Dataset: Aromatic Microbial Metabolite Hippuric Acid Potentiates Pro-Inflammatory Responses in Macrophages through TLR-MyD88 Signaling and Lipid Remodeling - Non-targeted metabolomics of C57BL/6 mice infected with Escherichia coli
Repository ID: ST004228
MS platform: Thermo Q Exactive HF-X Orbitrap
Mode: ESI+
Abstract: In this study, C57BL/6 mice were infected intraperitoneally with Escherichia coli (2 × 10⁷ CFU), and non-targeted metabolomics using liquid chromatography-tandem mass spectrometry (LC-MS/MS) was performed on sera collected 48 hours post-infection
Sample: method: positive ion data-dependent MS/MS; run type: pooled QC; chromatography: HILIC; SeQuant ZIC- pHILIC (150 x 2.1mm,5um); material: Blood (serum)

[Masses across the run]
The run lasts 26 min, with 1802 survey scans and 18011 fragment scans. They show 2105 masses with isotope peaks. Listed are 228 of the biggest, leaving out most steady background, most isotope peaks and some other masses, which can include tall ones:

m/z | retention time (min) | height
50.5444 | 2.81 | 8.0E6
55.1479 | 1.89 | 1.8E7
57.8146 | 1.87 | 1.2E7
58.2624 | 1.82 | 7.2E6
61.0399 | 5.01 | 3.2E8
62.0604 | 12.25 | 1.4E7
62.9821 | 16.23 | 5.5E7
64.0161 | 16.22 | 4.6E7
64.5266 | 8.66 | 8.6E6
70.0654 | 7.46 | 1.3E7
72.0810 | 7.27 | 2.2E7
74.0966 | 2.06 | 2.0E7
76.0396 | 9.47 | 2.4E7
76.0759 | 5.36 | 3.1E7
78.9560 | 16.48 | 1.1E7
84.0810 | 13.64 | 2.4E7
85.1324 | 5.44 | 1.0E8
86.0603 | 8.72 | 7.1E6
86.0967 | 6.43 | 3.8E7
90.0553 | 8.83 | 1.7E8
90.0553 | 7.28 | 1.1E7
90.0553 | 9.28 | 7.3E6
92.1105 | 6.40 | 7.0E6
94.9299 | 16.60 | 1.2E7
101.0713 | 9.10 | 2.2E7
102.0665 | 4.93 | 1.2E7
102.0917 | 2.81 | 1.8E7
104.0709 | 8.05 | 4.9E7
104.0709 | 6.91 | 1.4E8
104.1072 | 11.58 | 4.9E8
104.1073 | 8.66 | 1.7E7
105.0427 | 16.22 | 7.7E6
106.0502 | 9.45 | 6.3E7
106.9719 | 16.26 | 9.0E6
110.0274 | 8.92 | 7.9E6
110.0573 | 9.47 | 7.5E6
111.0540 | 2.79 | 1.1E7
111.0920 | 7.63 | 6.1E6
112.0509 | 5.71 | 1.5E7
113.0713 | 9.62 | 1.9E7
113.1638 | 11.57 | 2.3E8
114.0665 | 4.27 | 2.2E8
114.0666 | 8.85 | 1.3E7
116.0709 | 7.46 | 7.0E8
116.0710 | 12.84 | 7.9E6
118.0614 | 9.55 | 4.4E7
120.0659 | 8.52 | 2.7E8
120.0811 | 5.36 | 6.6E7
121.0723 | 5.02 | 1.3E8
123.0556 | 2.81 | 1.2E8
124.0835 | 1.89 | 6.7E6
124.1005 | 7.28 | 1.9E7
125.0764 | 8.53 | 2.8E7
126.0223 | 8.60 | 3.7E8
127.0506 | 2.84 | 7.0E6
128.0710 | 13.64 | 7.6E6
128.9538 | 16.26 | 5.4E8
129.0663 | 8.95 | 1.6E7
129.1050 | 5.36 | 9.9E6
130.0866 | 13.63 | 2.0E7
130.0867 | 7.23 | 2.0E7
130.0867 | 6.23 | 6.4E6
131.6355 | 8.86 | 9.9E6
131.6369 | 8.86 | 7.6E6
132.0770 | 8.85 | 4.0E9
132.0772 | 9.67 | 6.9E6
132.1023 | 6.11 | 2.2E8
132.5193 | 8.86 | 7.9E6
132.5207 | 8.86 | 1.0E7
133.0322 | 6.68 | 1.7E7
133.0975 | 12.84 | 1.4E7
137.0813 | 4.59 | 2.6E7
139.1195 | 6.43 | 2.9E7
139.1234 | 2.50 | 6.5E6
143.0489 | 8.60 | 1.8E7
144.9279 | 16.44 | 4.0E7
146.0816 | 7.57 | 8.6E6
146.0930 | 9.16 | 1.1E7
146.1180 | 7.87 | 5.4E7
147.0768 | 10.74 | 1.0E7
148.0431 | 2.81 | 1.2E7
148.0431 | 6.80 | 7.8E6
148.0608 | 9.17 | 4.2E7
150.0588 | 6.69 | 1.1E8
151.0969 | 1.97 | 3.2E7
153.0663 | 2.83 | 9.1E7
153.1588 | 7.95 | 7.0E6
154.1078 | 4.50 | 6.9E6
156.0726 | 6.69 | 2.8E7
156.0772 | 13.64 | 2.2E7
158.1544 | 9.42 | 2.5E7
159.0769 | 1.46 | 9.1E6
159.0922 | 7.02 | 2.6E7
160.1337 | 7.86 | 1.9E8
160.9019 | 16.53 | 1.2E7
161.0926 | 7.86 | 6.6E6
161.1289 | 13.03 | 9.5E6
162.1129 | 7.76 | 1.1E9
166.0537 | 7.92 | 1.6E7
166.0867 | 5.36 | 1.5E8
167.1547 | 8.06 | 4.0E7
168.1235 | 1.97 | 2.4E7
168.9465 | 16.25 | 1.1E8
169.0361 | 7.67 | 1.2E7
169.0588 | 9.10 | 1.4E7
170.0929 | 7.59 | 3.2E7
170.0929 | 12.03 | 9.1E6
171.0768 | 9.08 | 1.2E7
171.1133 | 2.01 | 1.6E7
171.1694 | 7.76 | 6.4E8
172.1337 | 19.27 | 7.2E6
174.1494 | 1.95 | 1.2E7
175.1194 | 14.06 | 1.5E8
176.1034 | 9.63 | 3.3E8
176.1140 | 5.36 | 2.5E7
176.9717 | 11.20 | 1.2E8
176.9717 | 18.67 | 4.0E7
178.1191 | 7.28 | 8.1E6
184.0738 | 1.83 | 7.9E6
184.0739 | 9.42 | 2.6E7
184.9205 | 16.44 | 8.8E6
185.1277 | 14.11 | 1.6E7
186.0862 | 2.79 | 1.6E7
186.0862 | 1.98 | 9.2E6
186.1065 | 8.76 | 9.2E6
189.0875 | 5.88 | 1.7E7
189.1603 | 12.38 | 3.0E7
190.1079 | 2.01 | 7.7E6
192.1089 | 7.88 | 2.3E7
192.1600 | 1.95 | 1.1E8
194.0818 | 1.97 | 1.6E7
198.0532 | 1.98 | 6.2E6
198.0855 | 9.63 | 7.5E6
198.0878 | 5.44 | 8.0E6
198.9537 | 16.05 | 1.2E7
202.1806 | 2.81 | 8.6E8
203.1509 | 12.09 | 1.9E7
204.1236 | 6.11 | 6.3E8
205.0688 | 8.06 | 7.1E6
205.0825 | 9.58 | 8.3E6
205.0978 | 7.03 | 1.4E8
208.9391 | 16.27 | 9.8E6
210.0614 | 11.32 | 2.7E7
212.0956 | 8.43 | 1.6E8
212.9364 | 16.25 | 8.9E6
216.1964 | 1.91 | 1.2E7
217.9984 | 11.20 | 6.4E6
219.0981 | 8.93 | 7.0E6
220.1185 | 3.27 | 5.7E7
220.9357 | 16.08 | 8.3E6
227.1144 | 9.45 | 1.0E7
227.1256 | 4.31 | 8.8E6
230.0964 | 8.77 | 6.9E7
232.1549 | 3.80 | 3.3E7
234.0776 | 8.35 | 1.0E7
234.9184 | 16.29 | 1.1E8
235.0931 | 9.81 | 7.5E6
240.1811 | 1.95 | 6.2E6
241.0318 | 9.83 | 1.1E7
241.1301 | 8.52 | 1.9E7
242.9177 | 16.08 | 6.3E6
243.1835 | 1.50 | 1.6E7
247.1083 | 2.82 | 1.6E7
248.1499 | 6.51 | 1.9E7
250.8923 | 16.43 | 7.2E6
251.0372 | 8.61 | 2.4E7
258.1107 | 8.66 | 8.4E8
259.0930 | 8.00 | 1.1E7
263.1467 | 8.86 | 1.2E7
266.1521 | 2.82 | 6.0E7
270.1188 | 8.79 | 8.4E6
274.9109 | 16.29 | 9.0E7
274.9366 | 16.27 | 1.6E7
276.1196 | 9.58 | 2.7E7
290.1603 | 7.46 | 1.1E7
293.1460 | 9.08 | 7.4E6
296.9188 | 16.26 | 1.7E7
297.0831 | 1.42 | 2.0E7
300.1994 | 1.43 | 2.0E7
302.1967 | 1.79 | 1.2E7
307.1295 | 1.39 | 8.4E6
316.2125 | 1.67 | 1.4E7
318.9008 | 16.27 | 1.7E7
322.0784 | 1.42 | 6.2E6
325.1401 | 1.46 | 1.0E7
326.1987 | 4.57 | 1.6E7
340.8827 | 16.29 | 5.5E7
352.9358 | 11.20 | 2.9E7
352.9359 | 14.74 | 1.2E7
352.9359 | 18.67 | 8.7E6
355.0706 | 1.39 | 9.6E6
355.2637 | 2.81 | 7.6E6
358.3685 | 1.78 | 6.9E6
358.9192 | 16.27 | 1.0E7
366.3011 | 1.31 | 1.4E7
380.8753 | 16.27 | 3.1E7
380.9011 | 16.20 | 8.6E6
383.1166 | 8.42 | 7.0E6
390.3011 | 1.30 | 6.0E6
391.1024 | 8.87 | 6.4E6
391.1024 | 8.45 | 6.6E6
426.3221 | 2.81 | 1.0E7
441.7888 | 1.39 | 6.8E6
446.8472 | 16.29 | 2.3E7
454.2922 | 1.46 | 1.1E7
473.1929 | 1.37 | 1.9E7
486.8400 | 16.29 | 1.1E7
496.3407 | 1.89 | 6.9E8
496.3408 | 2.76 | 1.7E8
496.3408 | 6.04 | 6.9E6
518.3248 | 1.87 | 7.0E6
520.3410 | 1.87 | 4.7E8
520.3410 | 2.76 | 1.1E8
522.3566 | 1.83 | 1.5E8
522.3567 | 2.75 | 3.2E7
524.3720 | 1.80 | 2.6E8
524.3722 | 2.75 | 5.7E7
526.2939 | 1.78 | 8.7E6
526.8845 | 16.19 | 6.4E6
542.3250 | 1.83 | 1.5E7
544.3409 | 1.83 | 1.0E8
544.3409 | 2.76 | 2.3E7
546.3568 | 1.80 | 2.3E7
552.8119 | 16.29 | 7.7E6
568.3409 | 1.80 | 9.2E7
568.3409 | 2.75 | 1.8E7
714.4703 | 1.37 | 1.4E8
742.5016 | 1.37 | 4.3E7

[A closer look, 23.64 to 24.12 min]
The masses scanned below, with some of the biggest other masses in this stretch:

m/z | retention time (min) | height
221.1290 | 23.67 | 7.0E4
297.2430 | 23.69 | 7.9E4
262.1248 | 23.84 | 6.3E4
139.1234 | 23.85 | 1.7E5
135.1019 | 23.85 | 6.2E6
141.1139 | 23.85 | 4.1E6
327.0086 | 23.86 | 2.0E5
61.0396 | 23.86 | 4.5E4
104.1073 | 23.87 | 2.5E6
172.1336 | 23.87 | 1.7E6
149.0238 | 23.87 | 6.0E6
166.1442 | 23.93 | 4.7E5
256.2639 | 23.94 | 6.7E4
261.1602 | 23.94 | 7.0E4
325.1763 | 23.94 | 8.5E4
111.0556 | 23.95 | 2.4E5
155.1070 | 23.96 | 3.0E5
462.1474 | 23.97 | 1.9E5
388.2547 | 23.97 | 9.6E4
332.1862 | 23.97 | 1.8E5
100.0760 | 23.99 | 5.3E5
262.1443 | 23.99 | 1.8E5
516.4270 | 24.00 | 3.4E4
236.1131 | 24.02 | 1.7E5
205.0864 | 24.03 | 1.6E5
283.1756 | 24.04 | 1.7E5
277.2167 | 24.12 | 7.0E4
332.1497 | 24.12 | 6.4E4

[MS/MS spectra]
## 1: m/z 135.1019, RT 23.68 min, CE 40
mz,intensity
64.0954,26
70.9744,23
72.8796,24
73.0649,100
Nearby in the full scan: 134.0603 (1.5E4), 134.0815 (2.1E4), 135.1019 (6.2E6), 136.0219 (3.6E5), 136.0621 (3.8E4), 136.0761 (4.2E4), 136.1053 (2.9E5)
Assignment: Ion C6H15O3+, likely [M+H]+ of C6H14O3; structure open. Estimated probability 0.78. Class: Organooxygen compounds.
Possible structures for C6H14O3 [M+H]+ (probability): 2-(2-Ethoxyethoxy)ethanol, CCOCCOCCO: 0.34; 1-methoxy-2-(methoxymethoxy)propane, COCOC(C)COC: 0.04; other: 0.62
Annotated peaks: 73.0649: C4H9O+ (loss of C2H6O2)

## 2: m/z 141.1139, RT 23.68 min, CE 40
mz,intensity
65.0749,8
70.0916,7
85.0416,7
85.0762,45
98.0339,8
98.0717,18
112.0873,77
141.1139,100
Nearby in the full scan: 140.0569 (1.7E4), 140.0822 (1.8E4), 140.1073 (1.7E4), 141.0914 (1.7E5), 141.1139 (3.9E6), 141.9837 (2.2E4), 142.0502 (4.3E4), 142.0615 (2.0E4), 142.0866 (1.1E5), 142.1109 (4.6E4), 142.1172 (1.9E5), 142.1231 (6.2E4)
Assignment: [M+H]+ of C6H12N4; probably Methenamine, C1N2CN3CN1CN(C2)C3 or a near isomer. Estimated probability 0.87.
Possible structures for C6H12N4 [M+H]+ (probability): Methenamine, C1N2CN3CN1CN(C2)C3: 0.44; other: 0.56
Annotated peaks: 85.0762: C4H9N2+ (loss of C2H4N2); 98.0717: C4H8N3+ (loss of C2H5N); 112.0873: C5H10N3+ (loss of CH3N); 141.1139: C6H13N4+ (precursor)

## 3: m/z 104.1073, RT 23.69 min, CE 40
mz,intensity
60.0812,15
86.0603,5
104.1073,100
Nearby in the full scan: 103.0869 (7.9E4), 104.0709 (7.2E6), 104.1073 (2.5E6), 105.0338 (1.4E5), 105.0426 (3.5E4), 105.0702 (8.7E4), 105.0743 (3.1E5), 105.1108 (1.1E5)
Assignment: [M]+ of C5H14NO; probably Choline, C[N+](C)(C)CCO or a near isomer. Estimated probability 0.83. The spectrum may be mixed.
Possible structures for C5H14NO [M]+ (probability): Choline, C[N+](C)(C)CCO: 0.45; other: 0.55
Annotated peaks: 60.0812: C3H10N+ (loss of C2H4O); 104.1073: C5H14NO+ (precursor)

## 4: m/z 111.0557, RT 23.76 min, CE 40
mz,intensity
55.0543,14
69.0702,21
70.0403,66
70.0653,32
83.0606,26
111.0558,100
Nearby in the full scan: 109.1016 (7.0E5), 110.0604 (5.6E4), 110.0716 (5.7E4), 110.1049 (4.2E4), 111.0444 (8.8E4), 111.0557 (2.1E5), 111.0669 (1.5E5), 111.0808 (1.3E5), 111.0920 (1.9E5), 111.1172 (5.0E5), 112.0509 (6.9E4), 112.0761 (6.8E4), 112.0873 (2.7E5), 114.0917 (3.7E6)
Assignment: Ion C5H7N2O+, likely [M+H]+ of C5H6N2O; structure open. The spectrum may be mixed.

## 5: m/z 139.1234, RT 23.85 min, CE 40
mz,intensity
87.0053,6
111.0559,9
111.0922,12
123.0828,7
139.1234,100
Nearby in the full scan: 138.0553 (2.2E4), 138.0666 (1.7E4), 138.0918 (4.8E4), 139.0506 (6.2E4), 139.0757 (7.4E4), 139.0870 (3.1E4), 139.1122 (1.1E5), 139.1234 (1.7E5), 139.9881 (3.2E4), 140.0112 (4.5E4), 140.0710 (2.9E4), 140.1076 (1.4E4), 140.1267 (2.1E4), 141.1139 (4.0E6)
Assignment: Ion formula C8H15N2+; adduct and structure open. The spectrum may be mixed.

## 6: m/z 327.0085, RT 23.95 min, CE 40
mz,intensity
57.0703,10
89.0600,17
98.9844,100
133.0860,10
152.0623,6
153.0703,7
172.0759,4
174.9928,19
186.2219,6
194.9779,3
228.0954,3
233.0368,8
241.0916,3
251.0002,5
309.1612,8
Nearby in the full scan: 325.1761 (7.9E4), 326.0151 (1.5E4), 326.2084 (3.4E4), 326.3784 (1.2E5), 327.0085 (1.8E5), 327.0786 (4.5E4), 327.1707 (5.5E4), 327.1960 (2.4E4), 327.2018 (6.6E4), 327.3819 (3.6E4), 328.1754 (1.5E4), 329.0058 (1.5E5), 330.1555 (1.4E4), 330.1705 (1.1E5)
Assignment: Ion formula C9H19Cl3O4P+; adduct and structure open. Estimated probability 0.98.
Possible structures for C9H18Cl3O4P [M+H]+ (probability): Tris(1-chloro-2-propyl)phosphate, CC(CCl)OP(=O)(OC(C)CCl)OC(C)CCl: 0.28; bis(1-chloropropan-2-yl) 2-chloropropyl phosphate, CC(Cl)COP(=O)(OC(C)CCl)OC(C)CCl: 0.05; Tris(2-chloropropyl) phosphate, CC(Cl)COP(=O)(OCC(C)Cl)OCC(C)Cl: 0.04; other: 0.63
Annotated peaks: 57.0703: C4H9+

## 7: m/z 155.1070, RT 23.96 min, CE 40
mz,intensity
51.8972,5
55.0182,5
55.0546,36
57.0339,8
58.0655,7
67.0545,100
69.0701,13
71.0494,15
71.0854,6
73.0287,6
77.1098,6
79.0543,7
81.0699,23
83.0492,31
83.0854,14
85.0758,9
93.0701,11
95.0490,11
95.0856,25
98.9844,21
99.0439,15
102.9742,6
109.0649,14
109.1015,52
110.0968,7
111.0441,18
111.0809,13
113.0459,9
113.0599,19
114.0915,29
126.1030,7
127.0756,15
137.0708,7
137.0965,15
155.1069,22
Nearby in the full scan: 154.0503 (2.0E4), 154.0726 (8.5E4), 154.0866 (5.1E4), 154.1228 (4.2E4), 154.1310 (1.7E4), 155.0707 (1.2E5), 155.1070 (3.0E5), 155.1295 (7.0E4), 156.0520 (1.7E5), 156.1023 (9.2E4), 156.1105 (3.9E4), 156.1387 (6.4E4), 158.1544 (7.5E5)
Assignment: Ion formula C9H15O2+; adduct and structure open. Estimated probability 1.00.
Annotated peaks: 55.0182: C3H3O+ (loss of C6H12O); 55.0546: C4H7+ (loss of C5H8O2); 57.0339: C3H5O+ (loss of C6H10O); 67.0545: C5H7+ (loss of C4H8O2); 69.0701: C5H9+ (loss of C4H6O2); 71.0494: C4H7O+ (loss of C5H8O); 71.0854: C5H11+ (loss of C4H4O2); 73.0287: C3H5O2+ (loss of C6H10); 79.0543: C6H7+ (loss of C3H8O2); 81.0699: C6H9+ (loss of C3H6O2); 83.0492: C5H7O+ (loss of C4H8O); 83.0854: C6H11+ (loss of C3H4O2); 93.0701: C7H9+ (loss of C2H6O2); 95.0490: C6H7O+ (loss of C3H8O); 95.0856: C7H11+ (loss of C2H4O2); 99.0439: C5H7O2+ (loss of C4H8); 109.0649: C7H9O+ (loss of C2H6O); 109.1015: C8H13+ (loss of CH2O2); 111.0441: C6H7O2+ (loss of C3H8); 111.0809: C7H11O+ (loss of C2H4O); 113.0599: C6H9O2+ (loss of C3H6); 127.0756: C7H11O2+ (loss of C2H4); 137.0965: C9H13O+ (loss of H2O); 155.1069: C9H15O2+ (precursor)

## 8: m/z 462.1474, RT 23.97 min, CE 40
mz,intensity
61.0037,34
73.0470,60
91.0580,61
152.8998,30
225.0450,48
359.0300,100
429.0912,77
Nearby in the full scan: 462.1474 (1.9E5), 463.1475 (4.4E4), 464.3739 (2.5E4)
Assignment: Reads as siloxane background ion. Estimated probability 0.95.

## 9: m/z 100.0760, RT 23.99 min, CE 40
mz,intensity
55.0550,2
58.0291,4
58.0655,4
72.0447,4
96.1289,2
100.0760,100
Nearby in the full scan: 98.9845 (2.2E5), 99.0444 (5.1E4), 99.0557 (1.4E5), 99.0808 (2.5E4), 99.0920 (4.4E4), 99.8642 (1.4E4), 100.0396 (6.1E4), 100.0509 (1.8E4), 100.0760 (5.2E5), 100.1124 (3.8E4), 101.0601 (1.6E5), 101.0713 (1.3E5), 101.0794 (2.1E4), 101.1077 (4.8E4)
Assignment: Ion formula C5H10NO+; adduct and structure open. Estimated probability 0.99.
Annotated peaks: 55.0550: C4H7+ (loss of CH3NO); 58.0291: C2H4NO+ (loss of C3H6); 58.0655: C3H8N+ (loss of C2H2O); 72.0447: C3H6NO+ (loss of C2H4); 100.0760: C5H10NO+ (precursor)

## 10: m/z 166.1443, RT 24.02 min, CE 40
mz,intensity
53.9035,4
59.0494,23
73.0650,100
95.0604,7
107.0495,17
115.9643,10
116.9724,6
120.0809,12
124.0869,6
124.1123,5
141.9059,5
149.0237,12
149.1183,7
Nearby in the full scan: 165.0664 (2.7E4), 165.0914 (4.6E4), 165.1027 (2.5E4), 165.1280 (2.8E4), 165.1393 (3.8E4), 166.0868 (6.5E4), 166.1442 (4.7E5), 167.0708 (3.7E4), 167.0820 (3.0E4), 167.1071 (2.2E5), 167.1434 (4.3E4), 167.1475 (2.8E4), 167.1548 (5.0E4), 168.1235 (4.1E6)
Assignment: Ion C7H20NO3+, likely [M+NH4]+ of C7H16O3; structure open. Estimated probability 0.93.
Possible structures for C7H16O3 [M+NH4]+ (probability): 1-(1-methoxypropan-2-yloxy)propan-2-ol, COCC(C)OCC(C)O: 0.14; 1-(2-methoxypropoxy)propan-2-ol, COC(C)COCC(C)O: 0.04; 2-(1-methoxypropan-2-yloxy)propan-1-ol, COCC(C)OC(C)CO: 0.04; 1-ethoxy-2-(2-methoxyethoxy)ethane, CCOCCOCCOC: 0.03; other: 0.75
Annotated peaks: 59.0494: C3H7O+; 73.0650: C4H9O+; 149.1183: C7H17O3+ (loss of NH3)

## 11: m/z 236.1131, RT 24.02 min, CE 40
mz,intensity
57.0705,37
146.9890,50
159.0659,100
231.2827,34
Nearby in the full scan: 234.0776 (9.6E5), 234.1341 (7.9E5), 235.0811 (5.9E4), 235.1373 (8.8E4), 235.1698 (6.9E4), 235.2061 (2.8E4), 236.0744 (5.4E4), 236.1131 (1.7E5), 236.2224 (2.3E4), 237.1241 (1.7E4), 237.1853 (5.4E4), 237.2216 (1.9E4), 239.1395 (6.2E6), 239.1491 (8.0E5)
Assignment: Tentative composition C9H18NO6+. Estimated probability 0.54.
Possible structures for C9H14O6 [M+NH4]+ (probability): triacetin, CC(=O)OCC(COC(C)=O)OC(C)=O: 0.39; other: 0.61
Annotated peaks: 57.0705: C4H9+ (loss of C5H9NO6); 159.0659: C7H11O4+ (loss of C2H7NO2)

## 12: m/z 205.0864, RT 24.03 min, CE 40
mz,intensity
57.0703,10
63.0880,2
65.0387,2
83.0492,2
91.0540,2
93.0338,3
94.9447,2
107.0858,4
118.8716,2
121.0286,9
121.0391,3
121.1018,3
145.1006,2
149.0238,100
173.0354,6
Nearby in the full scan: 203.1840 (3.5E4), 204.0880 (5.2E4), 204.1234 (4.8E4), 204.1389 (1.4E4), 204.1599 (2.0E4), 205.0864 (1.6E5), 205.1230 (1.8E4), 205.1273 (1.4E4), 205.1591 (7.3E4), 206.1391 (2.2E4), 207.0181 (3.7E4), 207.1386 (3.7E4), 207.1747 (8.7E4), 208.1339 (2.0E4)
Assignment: Ion formula C12H13O3+; adduct and structure open. Estimated probability 1.00.
Annotated peaks: 57.0703: C4H9+ (loss of C8H4O3); 121.0286: C7H5O2+ (loss of C5H8O); 149.0238: C8H5O3+ (loss of C4H8)

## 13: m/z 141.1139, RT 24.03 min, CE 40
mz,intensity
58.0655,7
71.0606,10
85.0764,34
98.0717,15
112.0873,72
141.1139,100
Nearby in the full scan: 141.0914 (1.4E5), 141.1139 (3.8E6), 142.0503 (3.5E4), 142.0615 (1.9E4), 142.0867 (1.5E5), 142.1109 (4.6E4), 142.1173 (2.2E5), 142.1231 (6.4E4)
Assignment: Level 2: Methenamine | C6H12N4 | [M+H]+ | C1N2CN3CN1CN(C2)C3.
Annotated peaks: 58.0655: C3H8N+ (loss of C3H5N3); 71.0606: C3H7N2+ (loss of C3H6N2); 85.0764: C4H9N2+ (loss of C2H4N2); 98.0717: C4H8N3+ (loss of C2H5N); 112.0873: C5H10N3+ (loss of CH3N); 141.1139: C6H13N4+ (precursor)

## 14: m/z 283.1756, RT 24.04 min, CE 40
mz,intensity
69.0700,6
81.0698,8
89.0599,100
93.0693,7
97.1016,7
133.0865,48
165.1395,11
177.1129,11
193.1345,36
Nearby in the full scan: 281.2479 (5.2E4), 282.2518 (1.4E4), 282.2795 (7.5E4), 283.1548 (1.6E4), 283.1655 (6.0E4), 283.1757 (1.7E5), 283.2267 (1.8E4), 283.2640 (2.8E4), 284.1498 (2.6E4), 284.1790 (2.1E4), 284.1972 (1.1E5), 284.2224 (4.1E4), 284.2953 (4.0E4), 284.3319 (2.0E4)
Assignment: Hexaethylene glycol, OCCOCCOCCOCCOCCOCCO; C12H26O7, [M+H]+. No standard was run. Estimated probability 0.98.
Possible structures for C12H26O7 [M+H]+ (probability): Hexaethylene glycol, OCCOCCOCCOCCOCCOCCO: 0.98; other: 0.02
Annotated peaks: 69.0700: C5H9+; 81.0698: C6H9+; 89.0599: C4H9O2+ (*CCOCCO); 93.0693: C7H9+; 97.1016: C7H13+; 133.0865: C6H13O3+ (*CCOCCOCCO); 177.1129: C8H17O4+ (*CCOCCOCCOCCO)

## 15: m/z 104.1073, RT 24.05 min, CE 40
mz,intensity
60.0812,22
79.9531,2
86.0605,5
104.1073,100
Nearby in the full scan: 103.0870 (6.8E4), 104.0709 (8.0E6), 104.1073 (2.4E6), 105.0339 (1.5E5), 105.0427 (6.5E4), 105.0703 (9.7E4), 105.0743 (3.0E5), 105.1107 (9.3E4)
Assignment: Ion formula C5H14NO+; adduct and structure open. Estimated probability 1.00.
Annotated peaks: 60.0812: C3H10N+ (loss of C2H4O); 104.1073: C5H14NO+ (precursor)

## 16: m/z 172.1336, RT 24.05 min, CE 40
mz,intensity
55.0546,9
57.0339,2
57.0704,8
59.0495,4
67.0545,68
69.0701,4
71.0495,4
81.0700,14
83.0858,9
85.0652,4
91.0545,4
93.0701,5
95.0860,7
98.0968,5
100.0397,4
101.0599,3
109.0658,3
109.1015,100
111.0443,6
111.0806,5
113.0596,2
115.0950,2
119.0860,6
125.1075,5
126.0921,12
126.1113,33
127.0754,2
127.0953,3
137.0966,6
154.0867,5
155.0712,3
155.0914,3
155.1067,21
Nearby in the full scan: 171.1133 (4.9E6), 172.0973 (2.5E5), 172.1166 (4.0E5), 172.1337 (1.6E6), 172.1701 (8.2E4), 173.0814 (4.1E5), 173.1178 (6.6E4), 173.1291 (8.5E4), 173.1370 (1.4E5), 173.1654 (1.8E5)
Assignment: Ion formula C9H18NO2+; adduct and structure open. Estimated probability 1.00.
Annotated peaks: 55.0546: C4H7+ (loss of C5H11NO2); 57.0704: C4H9+ (loss of C5H9NO2); 59.0495: C3H7O+ (loss of C6H11NO); 67.0545: C5H7+ (loss of C4H11NO2); 69.0701: C5H9+ (loss of C4H9NO2); 71.0495: C4H7O+ (loss of C5H11NO); 81.0700: C6H9+ (loss of C3H9NO2); 83.0858: C6H11+ (loss of C3H7NO2); 93.0701: C7H9+; 95.0860: C7H11+ (loss of C2H7NO2); 109.1015: C8H13+ (loss of CH5NO2); 111.0806: C7H11O+ (loss of C2H7NO); 119.0860: C9H11+ (loss of 2 H2O + NH3); 137.0966: C9H13O+ (loss of H2O + NH3); 155.1067: C9H15O2+ (loss of NH3)

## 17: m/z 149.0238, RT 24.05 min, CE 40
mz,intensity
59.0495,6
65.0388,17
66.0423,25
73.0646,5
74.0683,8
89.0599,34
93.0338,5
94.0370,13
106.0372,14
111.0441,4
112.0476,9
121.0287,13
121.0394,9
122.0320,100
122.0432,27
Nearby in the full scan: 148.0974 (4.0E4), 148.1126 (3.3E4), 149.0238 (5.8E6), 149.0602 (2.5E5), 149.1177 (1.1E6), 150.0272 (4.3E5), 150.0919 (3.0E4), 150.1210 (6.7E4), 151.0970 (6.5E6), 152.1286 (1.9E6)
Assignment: Tentative composition C8H5O3+. May be an in-source fragment. Much of the strong signal is not assigned to this ion.

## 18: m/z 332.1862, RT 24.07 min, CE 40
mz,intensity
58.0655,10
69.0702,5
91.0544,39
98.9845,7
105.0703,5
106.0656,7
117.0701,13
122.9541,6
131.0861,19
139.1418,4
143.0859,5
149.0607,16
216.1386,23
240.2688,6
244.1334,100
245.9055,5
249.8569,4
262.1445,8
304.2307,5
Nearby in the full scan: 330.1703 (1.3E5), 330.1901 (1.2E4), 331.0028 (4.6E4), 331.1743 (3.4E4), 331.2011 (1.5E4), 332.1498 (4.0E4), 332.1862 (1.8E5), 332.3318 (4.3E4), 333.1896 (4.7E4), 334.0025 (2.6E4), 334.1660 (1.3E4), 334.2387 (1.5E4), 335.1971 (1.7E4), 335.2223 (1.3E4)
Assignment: Ion formula C19H26NO4+; adduct and structure open. Estimated probability 0.95.
Annotated peaks: 58.0655: C3H8N+; 69.0702: C5H9+; 91.0544: C7H7+; 105.0703: C8H9+; 106.0656: C7H8N+; 117.0701: C9H9+; 131.0861: C10H11+; 143.0859: C11H11+ (loss of C8H15NO4); 149.0607: C9H9O2+ (loss of C10H17NO2); 216.1386: C14H18NO+ (loss of C5H8O3); 244.1334: C15H18NO2+ (loss of C4H8O2); 262.1445: C15H20NO3+ (loss of C4H6O)

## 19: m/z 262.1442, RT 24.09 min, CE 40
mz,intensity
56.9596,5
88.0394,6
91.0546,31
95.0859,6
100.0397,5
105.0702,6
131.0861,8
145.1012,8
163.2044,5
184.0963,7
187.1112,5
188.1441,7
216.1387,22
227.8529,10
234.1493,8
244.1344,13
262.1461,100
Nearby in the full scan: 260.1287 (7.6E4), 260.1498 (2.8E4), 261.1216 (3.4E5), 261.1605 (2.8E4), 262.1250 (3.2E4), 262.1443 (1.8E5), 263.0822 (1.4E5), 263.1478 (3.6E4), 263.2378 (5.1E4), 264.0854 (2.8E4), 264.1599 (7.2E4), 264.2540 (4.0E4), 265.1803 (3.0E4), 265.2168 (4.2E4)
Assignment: Ion C15H20NO3+, likely [M+H]+ of C15H19NO3; structure open. Estimated probability 0.89.
Annotated peaks: 88.0394: C3H6NO2+ (loss of C12H14O); 91.0546: C7H7+ (loss of C8H13NO3); 95.0859: C7H11+ (loss of C8H9NO3); 100.0397: C4H6NO2+ (loss of C11H14O); 105.0702: C8H9+ (loss of C7H11NO3); 131.0861: C10H11+ (loss of C5H9NO3); 145.1012: C11H13+ (loss of C4H7NO3); 188.1441: C13H18N+ (loss of C2H2O3); 216.1387: C14H18NO+ (loss of CH2O2); 234.1493: C14H20NO2+ (loss of CO); 244.1344: C15H18NO2+ (loss of H2O); 262.1461: C15H20NO3+ (precursor)

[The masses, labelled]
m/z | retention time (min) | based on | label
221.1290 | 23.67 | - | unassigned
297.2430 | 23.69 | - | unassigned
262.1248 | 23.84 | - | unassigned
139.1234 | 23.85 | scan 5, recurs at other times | probably C8H15N2+ (the spectrum may be mixed) (perhaps background, or a peak's tail)
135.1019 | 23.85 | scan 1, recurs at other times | probably C6H14O3 [M+H]+ (perhaps background, or a peak's tail)
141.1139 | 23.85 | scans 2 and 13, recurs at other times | likely Methenamine or an isomer, C6H12N4 [M+H]+, usually a lab contaminant (perhaps background, or a peak's tail)
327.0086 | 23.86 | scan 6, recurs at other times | C9H19Cl3O4P+ (perhaps background, or a peak's tail)
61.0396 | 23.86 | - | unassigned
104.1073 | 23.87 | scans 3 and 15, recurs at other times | likely Choline or an isomer, C5H14NO [M]+ (the spectrum may be mixed) (perhaps background, or a peak's tail)
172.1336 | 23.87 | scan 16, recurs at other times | C9H18NO2+ (perhaps background, or a peak's tail)
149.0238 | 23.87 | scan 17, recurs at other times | tentatively C8H5O3+ (the spectrum may be mixed) (perhaps background, or a peak's tail)
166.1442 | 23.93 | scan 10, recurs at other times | probably C7H16O3 [M+NH4]+ (perhaps background, or a peak's tail)
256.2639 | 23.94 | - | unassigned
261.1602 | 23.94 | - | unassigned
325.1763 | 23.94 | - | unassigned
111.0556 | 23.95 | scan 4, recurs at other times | probably C5H6N2O [M+H]+ (the spectrum may be mixed) (perhaps background, or a peak's tail)
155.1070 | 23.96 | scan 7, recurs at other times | C9H15O2+ (perhaps background, or a peak's tail)
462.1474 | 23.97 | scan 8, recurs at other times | probably a siloxane background ion (perhaps background, or a peak's tail)
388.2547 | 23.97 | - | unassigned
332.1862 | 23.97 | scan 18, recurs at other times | C19H26NO4+ (perhaps background, or a peak's tail)
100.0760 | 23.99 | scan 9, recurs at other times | C5H10NO+ (perhaps background, or a peak's tail)
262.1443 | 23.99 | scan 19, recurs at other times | probably C15H19NO3 [M+H]+ (perhaps background, or a peak's tail)
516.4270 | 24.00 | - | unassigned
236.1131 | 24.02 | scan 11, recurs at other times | tentatively C9H18NO6+ (perhaps background, or a peak's tail)
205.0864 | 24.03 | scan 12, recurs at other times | C12H13O3+ (perhaps background, or a peak's tail)
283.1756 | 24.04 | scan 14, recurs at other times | Hexaethylene glycol, C12H26O7 [M+H]+, usually a lab contaminant (perhaps background, or a peak's tail)
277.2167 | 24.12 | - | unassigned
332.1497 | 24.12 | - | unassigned